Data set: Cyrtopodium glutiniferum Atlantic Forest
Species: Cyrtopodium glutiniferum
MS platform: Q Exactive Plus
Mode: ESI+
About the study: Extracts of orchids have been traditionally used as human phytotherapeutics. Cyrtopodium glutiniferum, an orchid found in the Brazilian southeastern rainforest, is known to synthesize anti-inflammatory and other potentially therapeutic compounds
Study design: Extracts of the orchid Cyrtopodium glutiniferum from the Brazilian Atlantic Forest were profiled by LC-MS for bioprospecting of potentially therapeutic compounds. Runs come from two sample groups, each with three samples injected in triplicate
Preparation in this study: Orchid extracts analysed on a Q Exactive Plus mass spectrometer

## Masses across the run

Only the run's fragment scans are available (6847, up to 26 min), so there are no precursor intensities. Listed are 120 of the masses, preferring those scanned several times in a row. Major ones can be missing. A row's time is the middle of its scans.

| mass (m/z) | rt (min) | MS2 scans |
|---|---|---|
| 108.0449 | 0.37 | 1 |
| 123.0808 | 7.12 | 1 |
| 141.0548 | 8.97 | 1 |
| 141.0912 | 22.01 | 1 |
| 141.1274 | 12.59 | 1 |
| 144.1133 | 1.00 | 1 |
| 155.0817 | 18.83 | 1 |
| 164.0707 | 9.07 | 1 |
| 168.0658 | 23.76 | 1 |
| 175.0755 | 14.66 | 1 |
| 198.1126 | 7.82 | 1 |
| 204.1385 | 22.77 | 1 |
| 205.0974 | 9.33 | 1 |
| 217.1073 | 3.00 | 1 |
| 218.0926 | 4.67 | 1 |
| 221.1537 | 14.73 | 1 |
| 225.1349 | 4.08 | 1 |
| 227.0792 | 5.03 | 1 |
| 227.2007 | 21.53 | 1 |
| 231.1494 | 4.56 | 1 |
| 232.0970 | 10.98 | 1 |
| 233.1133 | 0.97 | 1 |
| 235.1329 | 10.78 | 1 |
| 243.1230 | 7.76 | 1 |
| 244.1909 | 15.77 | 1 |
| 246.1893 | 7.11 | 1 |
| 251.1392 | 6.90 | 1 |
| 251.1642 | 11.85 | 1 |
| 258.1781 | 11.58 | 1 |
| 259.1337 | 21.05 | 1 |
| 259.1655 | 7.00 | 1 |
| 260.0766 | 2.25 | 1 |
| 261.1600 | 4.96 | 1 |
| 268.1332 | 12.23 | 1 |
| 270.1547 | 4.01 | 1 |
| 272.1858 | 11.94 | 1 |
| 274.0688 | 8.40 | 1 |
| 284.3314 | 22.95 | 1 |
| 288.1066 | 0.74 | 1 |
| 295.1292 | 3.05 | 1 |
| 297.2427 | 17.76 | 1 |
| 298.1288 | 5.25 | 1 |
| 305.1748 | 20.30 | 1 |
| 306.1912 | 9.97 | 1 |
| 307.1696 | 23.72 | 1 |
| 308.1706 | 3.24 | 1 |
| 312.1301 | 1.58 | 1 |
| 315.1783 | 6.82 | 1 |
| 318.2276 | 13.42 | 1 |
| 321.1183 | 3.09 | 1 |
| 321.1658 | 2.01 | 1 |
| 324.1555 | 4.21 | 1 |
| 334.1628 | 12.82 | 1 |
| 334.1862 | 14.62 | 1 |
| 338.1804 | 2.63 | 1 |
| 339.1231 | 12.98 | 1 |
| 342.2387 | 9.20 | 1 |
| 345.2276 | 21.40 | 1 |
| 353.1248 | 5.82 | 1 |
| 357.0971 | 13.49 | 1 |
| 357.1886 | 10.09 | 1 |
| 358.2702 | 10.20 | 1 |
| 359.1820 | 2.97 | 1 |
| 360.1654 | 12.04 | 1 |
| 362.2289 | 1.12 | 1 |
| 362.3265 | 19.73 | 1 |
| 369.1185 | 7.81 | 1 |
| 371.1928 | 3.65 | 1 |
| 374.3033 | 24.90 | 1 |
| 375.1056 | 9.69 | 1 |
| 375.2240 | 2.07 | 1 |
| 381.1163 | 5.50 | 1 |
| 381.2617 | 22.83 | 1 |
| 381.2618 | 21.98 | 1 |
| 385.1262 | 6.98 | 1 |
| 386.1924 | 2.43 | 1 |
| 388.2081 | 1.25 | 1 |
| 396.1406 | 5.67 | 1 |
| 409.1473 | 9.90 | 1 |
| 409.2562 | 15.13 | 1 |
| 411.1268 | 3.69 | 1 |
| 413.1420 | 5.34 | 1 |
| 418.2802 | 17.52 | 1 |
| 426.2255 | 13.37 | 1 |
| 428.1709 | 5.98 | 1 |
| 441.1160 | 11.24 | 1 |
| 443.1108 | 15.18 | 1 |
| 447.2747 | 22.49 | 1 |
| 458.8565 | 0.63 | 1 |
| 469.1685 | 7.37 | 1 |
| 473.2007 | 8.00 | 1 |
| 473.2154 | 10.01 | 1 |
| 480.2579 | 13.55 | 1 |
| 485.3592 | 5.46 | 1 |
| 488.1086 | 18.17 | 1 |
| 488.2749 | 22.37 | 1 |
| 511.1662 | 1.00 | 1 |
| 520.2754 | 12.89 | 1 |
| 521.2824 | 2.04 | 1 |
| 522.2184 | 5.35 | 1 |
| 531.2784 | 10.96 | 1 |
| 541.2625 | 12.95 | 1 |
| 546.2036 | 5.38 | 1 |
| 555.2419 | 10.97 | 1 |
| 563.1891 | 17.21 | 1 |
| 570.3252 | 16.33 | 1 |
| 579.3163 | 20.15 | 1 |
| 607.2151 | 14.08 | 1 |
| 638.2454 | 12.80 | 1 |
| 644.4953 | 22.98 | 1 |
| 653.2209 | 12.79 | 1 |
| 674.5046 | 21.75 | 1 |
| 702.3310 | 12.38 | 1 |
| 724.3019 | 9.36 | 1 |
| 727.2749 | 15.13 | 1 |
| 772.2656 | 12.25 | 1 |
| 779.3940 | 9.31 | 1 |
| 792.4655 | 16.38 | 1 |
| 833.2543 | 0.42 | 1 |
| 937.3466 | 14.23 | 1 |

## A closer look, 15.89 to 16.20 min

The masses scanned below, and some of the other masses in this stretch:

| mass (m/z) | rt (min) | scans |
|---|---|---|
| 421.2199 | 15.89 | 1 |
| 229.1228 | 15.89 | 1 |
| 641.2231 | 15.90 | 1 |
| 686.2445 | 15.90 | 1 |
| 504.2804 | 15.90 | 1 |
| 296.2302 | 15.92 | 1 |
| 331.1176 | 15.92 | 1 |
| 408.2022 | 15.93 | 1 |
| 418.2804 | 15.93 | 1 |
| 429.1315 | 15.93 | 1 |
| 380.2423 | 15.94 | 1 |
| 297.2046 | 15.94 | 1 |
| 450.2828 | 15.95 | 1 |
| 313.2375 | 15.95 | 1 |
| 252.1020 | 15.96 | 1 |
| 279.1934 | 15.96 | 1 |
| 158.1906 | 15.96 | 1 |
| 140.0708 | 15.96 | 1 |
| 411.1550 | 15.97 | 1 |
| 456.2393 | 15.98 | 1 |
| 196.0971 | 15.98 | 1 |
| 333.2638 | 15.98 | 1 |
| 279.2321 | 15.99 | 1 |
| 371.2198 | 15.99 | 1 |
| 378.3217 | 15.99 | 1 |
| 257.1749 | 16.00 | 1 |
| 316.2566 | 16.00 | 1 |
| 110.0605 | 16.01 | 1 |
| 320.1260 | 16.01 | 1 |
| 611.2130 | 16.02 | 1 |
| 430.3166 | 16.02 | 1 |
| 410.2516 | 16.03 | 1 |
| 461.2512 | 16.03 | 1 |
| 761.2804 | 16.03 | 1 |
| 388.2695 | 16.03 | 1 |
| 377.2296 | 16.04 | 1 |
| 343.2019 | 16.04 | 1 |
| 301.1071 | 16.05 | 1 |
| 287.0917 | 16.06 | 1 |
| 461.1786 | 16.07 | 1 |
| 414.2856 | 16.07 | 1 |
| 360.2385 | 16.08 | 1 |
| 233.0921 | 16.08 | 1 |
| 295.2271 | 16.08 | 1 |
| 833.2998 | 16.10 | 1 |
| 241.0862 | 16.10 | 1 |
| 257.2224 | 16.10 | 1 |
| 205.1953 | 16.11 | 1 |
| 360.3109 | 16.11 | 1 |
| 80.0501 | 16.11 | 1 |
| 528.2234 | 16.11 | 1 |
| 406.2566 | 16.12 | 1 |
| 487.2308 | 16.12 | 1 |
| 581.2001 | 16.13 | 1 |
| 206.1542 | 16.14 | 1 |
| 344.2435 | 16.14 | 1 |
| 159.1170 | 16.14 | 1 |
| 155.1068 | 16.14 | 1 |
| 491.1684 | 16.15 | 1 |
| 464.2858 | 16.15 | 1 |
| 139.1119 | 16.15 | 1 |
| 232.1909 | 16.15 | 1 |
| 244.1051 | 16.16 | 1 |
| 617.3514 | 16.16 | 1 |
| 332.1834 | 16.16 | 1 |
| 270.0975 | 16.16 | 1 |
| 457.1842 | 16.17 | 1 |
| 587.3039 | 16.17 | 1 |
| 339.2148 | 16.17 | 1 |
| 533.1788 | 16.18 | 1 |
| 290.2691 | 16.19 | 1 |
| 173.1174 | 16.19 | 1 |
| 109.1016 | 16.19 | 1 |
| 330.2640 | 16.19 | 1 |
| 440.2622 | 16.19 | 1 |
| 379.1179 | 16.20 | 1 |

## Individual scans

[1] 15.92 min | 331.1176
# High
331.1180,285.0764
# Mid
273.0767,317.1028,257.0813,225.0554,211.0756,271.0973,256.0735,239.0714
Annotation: Ion formula C18H19O6+; adduct and structure open. Confidence 0.98.
Assigned peaks:
- 331.1180: C18H19O6+ (precursor)
- 317.1028: C17H17O6+ (CH2 lost)
- 285.0764: C16H13O5+ (C2H6O lost)
- 273.0767: C15H13O5+ (C3H6O lost)
- 271.0973: C16H15O4+ (C2H4O2 lost)
- 257.0813: C15H13O4+ (C3H6O2 lost)
- 256.0735: C15H12O4+•
- 239.0714: C15H11O3+ (C3H8O3 lost)
- 225.0554: C14H9O3+
- 211.0756: C14H11O2+

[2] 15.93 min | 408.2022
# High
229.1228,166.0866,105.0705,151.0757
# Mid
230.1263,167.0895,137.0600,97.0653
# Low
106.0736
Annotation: Ion formula C21H30NO7+; adduct and structure open. Confidence 0.99. Class: Stilbenes.
Assigned peaks:
- 229.1228: C15H17O2+
- 166.0866: C9H12NO2+
- 151.0757: C9H11O2+
- 137.0600: C8H9O2+
- 105.0705: C8H9+
- 97.0653: C6H9O+

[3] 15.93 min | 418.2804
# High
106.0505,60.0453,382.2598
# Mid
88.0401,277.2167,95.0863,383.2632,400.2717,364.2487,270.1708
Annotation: C21H40NO7+; most likely C21H39NO7 as [M+H]+. No structure assigned. Confidence 0.98.
Assigned peaks:
- 400.2717: C21H38NO6+ (H2O lost)
- 382.2598: C21H36NO5+ (2 H2O lost)
- 364.2487: C21H34NO4+ (3 H2O lost)
- 277.2167: C18H29O2+
- 270.1708: C14H24NO4+
- 106.0505: C3H8NO3+
- 95.0863: C7H11+
- 88.0401: C3H6NO2+
- 60.0453: C2H6NO+

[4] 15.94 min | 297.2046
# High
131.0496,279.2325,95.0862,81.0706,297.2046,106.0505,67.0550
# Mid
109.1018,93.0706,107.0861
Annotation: C15H30NaO4+; most likely C15H30O4 as [M+Na]+. No structure assigned. Confidence 0.85.
Assigned peaks:
- 297.2046: C15H30NaO4+ (precursor)
- 109.1018: C8H13+
- 107.0861: C8H11+
- 95.0862: C7H11+
- 93.0706: C7H9+
- 81.0706: C6H9+
- 67.0550: C5H7+

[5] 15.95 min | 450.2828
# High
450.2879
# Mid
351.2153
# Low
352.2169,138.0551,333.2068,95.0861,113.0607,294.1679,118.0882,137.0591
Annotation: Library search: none. No confident formula. Fragments with one fitting formula: 138.0551 C7H8NO2+, 95.0861 C7H11+.

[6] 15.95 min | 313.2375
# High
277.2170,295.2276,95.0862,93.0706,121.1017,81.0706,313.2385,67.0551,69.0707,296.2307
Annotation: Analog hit: FA 18:2;O3 | [M+H-H2O]+ | delta +2.0157 | +H2. (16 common, 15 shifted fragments) That gives C18H33O4+. Reads as two more hydrogens (a reduced form). Treat the relationship as a lead only.
Assigned peaks:
- 313.2385: C18H33O4+ (precursor)
- 295.2276: C18H31O3+ (H2O lost)
- 277.2170: C18H29O2+ (2 H2O lost)
- 121.1017: C9H13+
- 95.0862: C7H11+
- 93.0706: C7H9+
- 81.0706: C6H9+
- 69.0707: C5H9+
- 67.0551: C5H7+

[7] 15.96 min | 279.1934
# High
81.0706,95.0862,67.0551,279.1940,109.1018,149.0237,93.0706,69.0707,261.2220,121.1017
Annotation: Ion formula probably C15H28NaO3+. Confidence 0.71.
Assigned peaks:
- 279.1940: C15H28NaO3+ (precursor)
- 121.1017: C9H13+
- 109.1018: C8H13+
- 95.0862: C7H11+
- 93.0706: C7H9+
- 81.0706: C6H9+
- 69.0707: C5H9+
- 67.0551: C5H7+

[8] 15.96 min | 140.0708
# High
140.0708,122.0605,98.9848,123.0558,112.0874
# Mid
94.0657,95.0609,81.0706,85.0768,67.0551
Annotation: Ion formula C7H10NO2+; adduct and structure open.

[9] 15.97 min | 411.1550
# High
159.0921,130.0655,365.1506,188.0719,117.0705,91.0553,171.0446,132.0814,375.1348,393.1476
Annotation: C22H23N2O6+; most likely C22H22N2O6 as [M+H]+. No structure assigned. Confidence 0.97. Class: Carboxylic acids and derivatives.
Assigned peaks:
- 375.1348: C22H19N2O4+ (2 H2O lost)
- 365.1506: C21H21N2O4+ (CH2O2 lost)
- 188.0719: C11H10NO2+
- 171.0446: C11H7O2+
- 159.0921: C10H11N2+
- 132.0814: C9H10N+
- 130.0655: C9H8N+
- 117.0705: C9H9+
- 91.0553: C7H7+
Ranked candidates for C22H22N2O6 [M+H]+:
- O=C(O)C(Cc1c[nH]c2ccccc12)NC(=O)C(Cc1ccccc1)C(O)C(=O)O (in silico): 10%
- other: 90%

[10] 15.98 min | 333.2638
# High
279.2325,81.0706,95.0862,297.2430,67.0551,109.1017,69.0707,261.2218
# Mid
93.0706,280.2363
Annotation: C18H37O5+; most likely C18H36O5 as [M+H]+. No structure assigned. Confidence 0.97. Class: Fatty Acyls.
Assigned peaks:
- 297.2430: C18H33O3+ (2 H2O lost)
- 279.2325: C18H31O2+ (3 H2O lost)
- 261.2218: C18H29O+
- 109.1017: C8H13+
- 95.0862: C7H11+
- 93.0706: C7H9+
- 81.0706: C6H9+
- 69.0707: C5H9+
- 67.0551: C5H7+

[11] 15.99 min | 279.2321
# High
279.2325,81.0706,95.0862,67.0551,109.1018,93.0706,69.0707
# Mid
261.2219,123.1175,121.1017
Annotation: Ion formula C18H31O2+; adduct and structure open. Confidence 1.00. Class: Fatty Acyls. Possibly formed in the source.
Assigned peaks:
- 279.2325: C18H31O2+ (precursor)
- 261.2219: C18H29O+ (H2O lost)
- 123.1175: C9H15+
- 121.1017: C9H13+
- 109.1018: C8H13+
- 95.0862: C7H11+
- 93.0706: C7H9+
- 81.0706: C6H9+
- 69.0707: C5H9+
- 67.0551: C5H7+

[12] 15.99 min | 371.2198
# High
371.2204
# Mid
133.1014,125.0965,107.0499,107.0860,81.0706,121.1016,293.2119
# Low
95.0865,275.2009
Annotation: Comes out with scan 10, and the two masses fit one molecule, C18H36O5, as [M+H]+ there and [M+K]+ here. The ion is then C18H36KO5+.
Assigned peaks:
- 371.2204: C18H36KO5+ (precursor)
- 133.1014: C10H13+
- 125.0965: C8H13O+
- 121.1016: C9H13+
- 107.0860: C8H11+
- 107.0499: C7H7O+
- 95.0865: C7H11+
- 81.0706: C6H9+

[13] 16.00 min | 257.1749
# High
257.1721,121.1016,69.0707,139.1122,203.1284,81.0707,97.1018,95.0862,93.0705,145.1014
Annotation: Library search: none. No confident formula. Fragments with one fitting formula: 139.1122 C9H15O+, 121.1016 C9H13+, 97.1018 C7H13+, 95.0862 C7H11+, 93.0705 C7H9+, 81.0707 C6H9+.

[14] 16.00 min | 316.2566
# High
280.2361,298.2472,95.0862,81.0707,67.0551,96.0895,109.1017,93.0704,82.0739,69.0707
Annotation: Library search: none. No confident formula. Neutral losses: H2O to 298.2472, 2 H2O to 280.2361. Fragments with one fitting formula: 109.1017 C8H13+, 95.0862 C7H11+, 93.0704 C7H9+, 81.0707 C6H9+.

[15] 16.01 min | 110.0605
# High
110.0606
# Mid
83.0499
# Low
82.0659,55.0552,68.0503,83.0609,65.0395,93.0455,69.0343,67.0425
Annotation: Ion formula C6H8NO+; adduct and structure open. Confidence 0.95.
Assigned peaks:
- 110.0606: C6H8NO+ (precursor)
- 83.0499: C5H7O+ (HCN lost)
- 82.0659: C5H8N+ (CO lost)
- 69.0343: C4H5O+ (C2H3N lost)
- 68.0503: C4H6N+ (C2H2O lost)
- 65.0395: C5H5+ (CH3NO lost)
- 55.0552: C4H7+ (C2HNO lost)

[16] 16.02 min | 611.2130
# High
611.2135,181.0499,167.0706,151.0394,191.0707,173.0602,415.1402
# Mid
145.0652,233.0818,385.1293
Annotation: Ion formula C32H35O12+; adduct and structure open. Confidence 0.95.
Assigned peaks:
- 611.2135: C32H35O12+ (precursor)
- 415.1402: C22H23O8+
- 385.1293: C21H21O7+
- 233.0818: C13H13O4+
- 191.0707: C11H11O3+
- 181.0499: C9H9O4+
- 173.0602: C11H9O2+
- 167.0706: C9H11O3+
- 151.0394: C8H7O3+
- 145.0652: C10H9O+

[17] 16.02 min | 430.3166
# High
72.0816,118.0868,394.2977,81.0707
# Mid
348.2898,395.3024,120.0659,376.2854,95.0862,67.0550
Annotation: C23H44NO6+; most likely C23H43NO6 as [M+H]+. No structure assigned. Confidence 0.98. Class: Carboxylic acids and derivatives.
Assigned peaks:
- 394.2977: C23H40NO4+ (2 H2O lost)
- 376.2854: C23H38NO3+ (3 H2O lost)
- 120.0659: C4H10NO3+
- 118.0868: C5H12NO2+
- 95.0862: C7H11+
- 81.0707: C6H9+
- 72.0816: C4H10N+
- 67.0550: C5H7+

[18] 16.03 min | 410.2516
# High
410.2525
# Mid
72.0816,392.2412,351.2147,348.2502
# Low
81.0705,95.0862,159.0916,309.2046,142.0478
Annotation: Ion formula probably C20H37NNaO6+. This scan alone may not settle the call. Confidence 0.71.
Assigned peaks:
- 410.2525: C20H37NNaO6+ (precursor)
- 351.2147: C18H32NaO5+ (C2H5NO lost)
- 309.2046: C16H30NaO4+
- 142.0478: C4H9NNaO3+
- 95.0862: C7H11+
- 81.0705: C6H9+
- 72.0816: C4H10N+

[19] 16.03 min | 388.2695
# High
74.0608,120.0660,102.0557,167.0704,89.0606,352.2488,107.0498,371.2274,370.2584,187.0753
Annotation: C20H38NO6+; most likely C20H37NO6 as [M+H]+. No structure assigned. Confidence 0.95.
Assigned peaks:
- 352.2488: C20H34NO4+ (2 H2O lost)
- 187.0753: C12H11O2+
- 167.0704: C9H11O3+
- 120.0660: C4H10NO3+
- 107.0498: C7H7O+
- 102.0557: C4H8NO2+
- 89.0606: C4H9O2+
- 74.0608: C3H8NO+

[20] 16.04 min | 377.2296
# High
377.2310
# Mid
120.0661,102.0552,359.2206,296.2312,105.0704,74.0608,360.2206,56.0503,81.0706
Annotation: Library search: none. No confident formula. Neutral losses: H2O to 359.2206. Fragments with one fitting formula: 120.0661 C4H10NO3+, 105.0704 C8H9+, 102.0552 C4H8NO2+, 81.0706 C6H9+, 74.0608 C3H8NO+.

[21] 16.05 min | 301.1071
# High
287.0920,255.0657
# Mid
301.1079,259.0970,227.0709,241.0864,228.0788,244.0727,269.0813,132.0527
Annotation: Ion formula C17H17O5+; adduct and structure open. Confidence 1.00.
Assigned peaks:
- 301.1079: C17H17O5+ (precursor)
- 287.0920: C16H15O5+ (CH2 lost)
- 269.0813: C16H13O4+ (CH4O lost)
- 259.0970: C15H15O4+ (C2H2O lost)
- 255.0657: C15H11O4+ (C2H6O lost)
- 241.0864: C15H13O3+ (C2H4O2 lost)
- 228.0788: C14H12O3+•
- 227.0709: C14H11O3+ (C3H6O2 lost)

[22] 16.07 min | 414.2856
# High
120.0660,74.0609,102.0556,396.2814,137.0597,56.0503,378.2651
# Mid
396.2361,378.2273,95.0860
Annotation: C22H40NO6+; most likely C22H39NO6 as [M+H]+. No structure assigned. Confidence 0.85.
Assigned peaks:
- 378.2651: C22H36NO4+ (2 H2O lost)
- 137.0597: C8H9O2+
- 120.0660: C4H10NO3+
- 102.0556: C4H8NO2+
- 95.0860: C7H11+
- 74.0609: C3H8NO+
- 56.0503: C3H6N+

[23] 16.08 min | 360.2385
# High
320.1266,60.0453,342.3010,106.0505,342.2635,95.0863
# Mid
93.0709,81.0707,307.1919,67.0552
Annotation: C18H34NO6+; most likely C18H33NO6 as [M+H]+. No structure assigned.

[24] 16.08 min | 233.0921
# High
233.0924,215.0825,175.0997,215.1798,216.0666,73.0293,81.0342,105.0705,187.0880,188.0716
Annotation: Ion formula C12H13N2O3+; adduct and structure open. Confidence 0.93.
Assigned peaks:
- 233.0924: C12H13N2O3+ (precursor)
- 216.0666: C12H10NO3+ (NH3 lost)
- 215.0825: C12H11N2O2+ (H2O lost)
- 188.0716: C11H10NO2+ (CH3NO lost)
- 187.0880: C11H11N2O+ (CH2O2 lost)
- 175.0997: C11H13NO+•
- 105.0705: C8H9+
- 81.0342: C5H5O+
- 73.0293: C3H5O2+

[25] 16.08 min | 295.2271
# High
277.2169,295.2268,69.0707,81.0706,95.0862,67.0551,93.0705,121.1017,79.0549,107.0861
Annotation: Ion formula C18H31O3+; adduct and structure open. Confidence 1.00.
Assigned peaks:
- 295.2268: C18H31O3+ (precursor)
- 277.2169: C18H29O2+ (H2O lost)
- 121.1017: C9H13+
- 107.0861: C8H11+
- 95.0862: C7H11+
- 93.0705: C7H9+
- 81.0706: C6H9+
- 79.0549: C6H7+
- 69.0707: C5H9+
- 67.0551: C5H7+

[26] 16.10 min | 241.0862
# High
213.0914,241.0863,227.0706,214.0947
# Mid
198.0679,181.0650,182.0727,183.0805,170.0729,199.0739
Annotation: Ion formula C15H13O3+; adduct and structure open. Confidence 1.00.
Assigned peaks:
- 241.0863: C15H13O3+ (precursor)
- 227.0706: C14H11O3+ (CH2 lost)
- 213.0914: C14H13O2+ (CO lost)
- 198.0679: C13H10O2+•
- 183.0805: C13H11O+ (C2H2O2 lost)
- 182.0727: C13H10O+•
- 181.0650: C13H9O+ (C2H4O2 lost)
- 170.0729: C12H10O+•

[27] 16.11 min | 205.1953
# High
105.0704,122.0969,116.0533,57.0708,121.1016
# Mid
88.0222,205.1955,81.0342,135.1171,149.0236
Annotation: Ion formula C15H25+; adduct and structure open. Confidence 0.99.
Assigned peaks:
- 205.1955: C15H25+ (precursor)
- 135.1171: C10H15+ (C5H10 lost)
- 121.1016: C9H13+ (C6H12 lost)
- 105.0704: C8H9+
- 57.0708: C4H9+

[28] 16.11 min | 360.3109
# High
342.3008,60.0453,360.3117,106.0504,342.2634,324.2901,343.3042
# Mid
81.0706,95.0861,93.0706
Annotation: C20H42NO4+; most likely C20H41NO4 as [M+H]+. No structure assigned. Confidence 0.93.
Assigned peaks:
- 360.3117: C20H42NO4+ (precursor)
- 342.3008: C20H40NO3+ (H2O lost)
- 324.2901: C20H38NO2+ (2 H2O lost)
- 106.0504: C3H8NO3+
- 95.0861: C7H11+
- 93.0706: C7H9+
- 81.0706: C6H9+
- 60.0453: C2H6NO+

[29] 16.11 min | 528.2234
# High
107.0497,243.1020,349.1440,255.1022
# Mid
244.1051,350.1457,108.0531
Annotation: C28H34NO9+; most likely C28H30O9 as [M+NH4]+. No structure assigned. Confidence 0.99.
Assigned peaks:
- 349.1440: C22H21O4+
- 255.1022: C16H15O3+
- 243.1020: C15H15O3+
- 107.0497: C7H7O+

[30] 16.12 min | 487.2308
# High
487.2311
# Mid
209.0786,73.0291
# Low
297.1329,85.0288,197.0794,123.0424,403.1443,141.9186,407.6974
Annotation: Ion formula probably C25H36NaO8+. Confidence 0.90.
Assigned peaks:
- 487.2311: C25H36NaO8+ (precursor)
- 297.1329: C13H22NaO6+
- 209.0786: C9H14NaO4+
- 197.0794: C8H14NaO4+
- 123.0424: C5H8NaO2+
- 85.0288: C4H5O2+
- 73.0291: C3H5O2+

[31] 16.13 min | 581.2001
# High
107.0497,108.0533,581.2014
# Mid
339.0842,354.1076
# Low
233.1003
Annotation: C29H34NaO11+; most likely C29H34O11 as [M+Na]+. No structure assigned. This scan alone may not settle the call. Confidence 0.88.
Assigned peaks:
- 581.2014: C29H34NaO11+ (precursor)
- 233.1003: C8H18NaO6+
- 107.0497: C7H7O+

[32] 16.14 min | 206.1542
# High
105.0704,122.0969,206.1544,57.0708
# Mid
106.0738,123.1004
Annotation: C13H20NO+; most likely C13H19NO as [M+H]+. No structure assigned. Confidence 0.97. Class: Fatty Acyls.
Assigned peaks:
- 206.1544: C13H20NO+ (precursor)
- 122.0969: C8H12N+ (C5H8O lost)
- 105.0704: C8H9+
- 57.0708: C4H9+
Ranked candidates for C13H19NO [M+H]+:
- N-(2-phenylethyl)pentanamide, CCCCC(=O)NCCc1ccccc1: 19%
- 3-methyl-n-(2-phenylethyl)butanamide, CC(C)CC(=O)NCCc1ccccc1: 19%
- 2-Methylbutyric acid 2-phenylethylamide, CCC(C)C(=O)NCCc1ccccc1: 3%
- other: 59%

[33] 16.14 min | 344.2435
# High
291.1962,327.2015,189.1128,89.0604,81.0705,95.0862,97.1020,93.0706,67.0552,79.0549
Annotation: C18H34NO5+; most likely C18H30O5 as [M+NH4]+. No structure assigned. Confidence 0.96.
Assigned peaks:
- 291.1962: C18H27O3+ (2 H2O + NH3 lost)
- 189.1128: C9H17O4+
- 97.1020: C7H13+
- 95.0862: C7H11+
- 93.0706: C7H9+
- 81.0705: C6H9+
- 79.0549: C6H7+
- 67.0552: C5H7+

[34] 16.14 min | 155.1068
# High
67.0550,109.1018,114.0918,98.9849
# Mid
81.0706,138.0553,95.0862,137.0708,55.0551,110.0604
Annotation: C9H15O2+; most likely C9H14O2 as [M+H]+. No structure assigned. Confidence 0.83.
Assigned peaks:
- 109.1018: C8H13+ (CH2O2 lost)
- 95.0862: C7H11+ (C2H4O2 lost)
- 81.0706: C6H9+ (C3H6O2 lost)
- 67.0550: C5H7+ (C4H8O2 lost)
- 55.0551: C4H7+

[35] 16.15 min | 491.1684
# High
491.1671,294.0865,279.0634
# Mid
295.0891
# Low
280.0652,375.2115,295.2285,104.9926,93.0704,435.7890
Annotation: C26H28NaO8+; most likely C26H28O8 as [M+Na]+. No structure assigned.

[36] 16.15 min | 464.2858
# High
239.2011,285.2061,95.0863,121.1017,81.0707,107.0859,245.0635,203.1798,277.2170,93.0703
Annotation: C22H42NO9+; most likely C22H38O9 as [M+NH4]+. No structure assigned. Another ion of the same compound would help confirm this. Confidence 0.73.
Assigned peaks:
- 239.2011: C15H27O2+
- 203.1798: C15H23+
- 121.1017: C9H13+
- 107.0859: C8H11+
- 95.0863: C7H11+
- 93.0703: C7H9+
- 81.0707: C6H9+

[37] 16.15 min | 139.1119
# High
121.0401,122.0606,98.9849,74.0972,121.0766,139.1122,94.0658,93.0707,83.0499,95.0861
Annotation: C9H15O+; most likely C9H14O as [M+H]+. No structure assigned. Some main peaks are unassigned, so the spectrum may be mixed.

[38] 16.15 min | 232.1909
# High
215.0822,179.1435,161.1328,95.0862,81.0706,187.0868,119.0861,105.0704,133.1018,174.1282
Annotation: Ion formula probably C12H26NO3+. Confidence 0.59.
Assigned peaks:
- 179.1435: C12H19O+ (2 H2O + NH3 lost)
- 161.1328: C12H17+
- 133.1018: C10H13+
- 119.0861: C9H11+
- 105.0704: C8H9+
- 95.0862: C7H11+
- 81.0706: C6H9+

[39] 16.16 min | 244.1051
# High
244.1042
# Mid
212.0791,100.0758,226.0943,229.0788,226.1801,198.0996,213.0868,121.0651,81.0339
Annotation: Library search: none. No confident formula. Neutral losses: H2O to 226.0943, CH4O to 212.0791, CH2O2 to 198.0996. Fragments with one fitting formula: 121.0651 C8H9O+, 100.0758 C5H10NO+, 81.0339 C5H5O+.

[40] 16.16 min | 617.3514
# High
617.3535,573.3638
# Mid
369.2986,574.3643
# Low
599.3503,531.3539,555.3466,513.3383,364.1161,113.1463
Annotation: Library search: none. No confident formula. Neutral losses: CO2 to 573.3638, C3H2O3 to 531.3539.

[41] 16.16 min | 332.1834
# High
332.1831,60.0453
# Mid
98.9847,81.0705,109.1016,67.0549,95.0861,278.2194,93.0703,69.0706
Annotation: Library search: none. No confident formula. Fragments with one fitting formula: 109.1016 C8H13+, 95.0861 C7H11+, 93.0703 C7H9+, 81.0705 C6H9+, 69.0706 C5H9+, 67.0549 C5H7+.

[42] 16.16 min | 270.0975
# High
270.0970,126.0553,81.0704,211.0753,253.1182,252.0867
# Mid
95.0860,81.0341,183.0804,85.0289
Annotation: Ion formula probably C12H16NO6+. Confidence 0.60.
Assigned peaks:
- 270.0970: C12H16NO6+ (precursor)
- 126.0553: C6H8NO2+
- 95.0860: C7H11+
- 85.0289: C4H5O2+
- 81.0704: C6H9+
- 81.0341: C5H5O+

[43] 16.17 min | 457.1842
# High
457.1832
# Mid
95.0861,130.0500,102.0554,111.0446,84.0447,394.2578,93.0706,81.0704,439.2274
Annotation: Ion formula probably C23H30NaO8+. This scan alone may not settle the call.

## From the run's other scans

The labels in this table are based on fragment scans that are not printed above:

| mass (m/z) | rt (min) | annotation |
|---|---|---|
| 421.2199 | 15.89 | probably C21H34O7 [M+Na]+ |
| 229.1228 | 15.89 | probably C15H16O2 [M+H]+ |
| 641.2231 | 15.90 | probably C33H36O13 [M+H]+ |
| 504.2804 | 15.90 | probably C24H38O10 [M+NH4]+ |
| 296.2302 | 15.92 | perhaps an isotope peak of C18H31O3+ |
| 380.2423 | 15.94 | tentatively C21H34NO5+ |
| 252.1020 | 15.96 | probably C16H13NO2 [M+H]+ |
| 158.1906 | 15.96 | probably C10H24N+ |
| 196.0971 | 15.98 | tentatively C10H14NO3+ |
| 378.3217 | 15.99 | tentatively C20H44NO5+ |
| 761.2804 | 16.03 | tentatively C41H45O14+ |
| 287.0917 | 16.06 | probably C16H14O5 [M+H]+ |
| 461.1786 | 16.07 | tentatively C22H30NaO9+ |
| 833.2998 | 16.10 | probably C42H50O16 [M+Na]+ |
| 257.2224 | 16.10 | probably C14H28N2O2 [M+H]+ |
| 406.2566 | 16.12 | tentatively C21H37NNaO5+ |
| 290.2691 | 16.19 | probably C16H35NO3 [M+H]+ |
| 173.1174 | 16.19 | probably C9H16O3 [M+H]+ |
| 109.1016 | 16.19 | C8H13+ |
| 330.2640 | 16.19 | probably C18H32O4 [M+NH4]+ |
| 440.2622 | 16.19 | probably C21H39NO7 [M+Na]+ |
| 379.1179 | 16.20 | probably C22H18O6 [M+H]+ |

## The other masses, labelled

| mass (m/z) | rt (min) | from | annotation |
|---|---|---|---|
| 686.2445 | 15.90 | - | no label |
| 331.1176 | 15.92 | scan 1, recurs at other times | C18H19O6+ (perhaps background, or a peak's tail) |
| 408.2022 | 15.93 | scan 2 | C21H30NO7+ |
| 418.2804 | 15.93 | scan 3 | probably C21H39NO7 [M+H]+ |
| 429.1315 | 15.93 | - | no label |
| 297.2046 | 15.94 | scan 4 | probably C15H30O4 [M+Na]+ |
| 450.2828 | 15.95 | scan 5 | no label |
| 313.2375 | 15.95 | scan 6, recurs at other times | C18H33O4+ (perhaps background, or a peak's tail) |
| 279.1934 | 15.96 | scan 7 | tentatively C15H28NaO3+ |
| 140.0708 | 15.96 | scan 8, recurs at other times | probably C7H10NO2+ (perhaps background, or a peak's tail) |
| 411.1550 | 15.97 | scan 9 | probably C22H22N2O6 [M+H]+ |
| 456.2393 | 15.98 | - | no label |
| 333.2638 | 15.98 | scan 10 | probably C18H36O5 [M+H]+ |
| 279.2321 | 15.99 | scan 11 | C18H31O2+ |
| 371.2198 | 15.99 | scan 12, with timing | probably [M+K]+ of the molecule that gives 333.2638 (C18H36O5) |
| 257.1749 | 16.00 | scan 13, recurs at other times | no label (perhaps background, or a peak's tail) |
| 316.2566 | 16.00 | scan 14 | no label |
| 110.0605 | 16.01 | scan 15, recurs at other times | C6H8NO+ (perhaps background, or a peak's tail) |
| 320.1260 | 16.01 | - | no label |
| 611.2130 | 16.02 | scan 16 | C32H35O12+ |
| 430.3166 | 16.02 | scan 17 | probably C23H43NO6 [M+H]+ |
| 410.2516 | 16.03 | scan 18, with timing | probably [M+Na]+ of the molecule that gives 388.2695 (C20H37NO6) |
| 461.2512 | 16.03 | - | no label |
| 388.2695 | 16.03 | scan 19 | probably C20H37NO6 [M+H]+ |
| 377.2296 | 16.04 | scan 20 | no label |
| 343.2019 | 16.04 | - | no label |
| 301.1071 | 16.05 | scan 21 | C17H17O5+ |
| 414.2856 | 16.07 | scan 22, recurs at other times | probably C22H39NO6 [M+H]+ (perhaps background, or a peak's tail) |
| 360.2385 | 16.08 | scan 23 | probably C18H33NO6 [M+H]+ |
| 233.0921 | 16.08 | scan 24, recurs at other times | C12H13N2O3+ (perhaps background, or a peak's tail) |
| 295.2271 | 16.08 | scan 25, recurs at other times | C18H31O3+ (perhaps background, or a peak's tail) |
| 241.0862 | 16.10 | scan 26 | C15H13O3+ |
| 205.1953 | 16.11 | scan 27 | C15H25+ |
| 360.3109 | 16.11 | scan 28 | probably C20H41NO4 [M+H]+ |
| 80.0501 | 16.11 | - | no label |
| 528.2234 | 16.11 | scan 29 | probably C28H30O9 [M+NH4]+ |
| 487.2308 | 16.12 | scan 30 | tentatively C25H36NaO8+ |
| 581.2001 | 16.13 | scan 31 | probably C29H34O11 [M+Na]+ |
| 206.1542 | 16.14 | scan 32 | probably C13H19NO [M+H]+ |
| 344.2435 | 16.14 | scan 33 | probably C18H30O5 [M+NH4]+ |
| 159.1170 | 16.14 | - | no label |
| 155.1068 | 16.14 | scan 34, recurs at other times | probably C9H14O2 [M+H]+ (perhaps background, or a peak's tail) |
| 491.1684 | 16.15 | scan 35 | probably C26H28O8 [M+Na]+ |
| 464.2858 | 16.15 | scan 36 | probably C22H38O9 [M+NH4]+ |
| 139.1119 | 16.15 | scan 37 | probably C9H14O [M+H]+ (the spectrum may be mixed) |
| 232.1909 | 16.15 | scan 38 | tentatively C12H26NO3+ |
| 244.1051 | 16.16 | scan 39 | no label |
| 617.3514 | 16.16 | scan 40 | no label |
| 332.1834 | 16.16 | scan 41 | no label |
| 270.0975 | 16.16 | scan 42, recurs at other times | tentatively C12H16NO6+ (perhaps background, or a peak's tail) |
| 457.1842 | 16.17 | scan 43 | tentatively C23H30NaO8+ |
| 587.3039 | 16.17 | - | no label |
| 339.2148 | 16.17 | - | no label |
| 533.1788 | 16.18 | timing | probably [M+Na]+ of the molecule that gives 528.2234 (C28H30O9) |

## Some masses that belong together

- At 15.98 min, 2 masses probably come from one molecule, C18H36O5: 333.2638 [M+H]+ and 371.2198 [M+K]+.
- At 16.03 min, 2 masses probably come from one molecule, C20H37NO6: 388.2695 [M+H]+ and 410.2516 [M+Na]+.
- At 16.11 min, 2 masses probably come from one molecule, C28H30O9: 528.2234 [M+NH4]+ and 533.1788 [M+Na]+.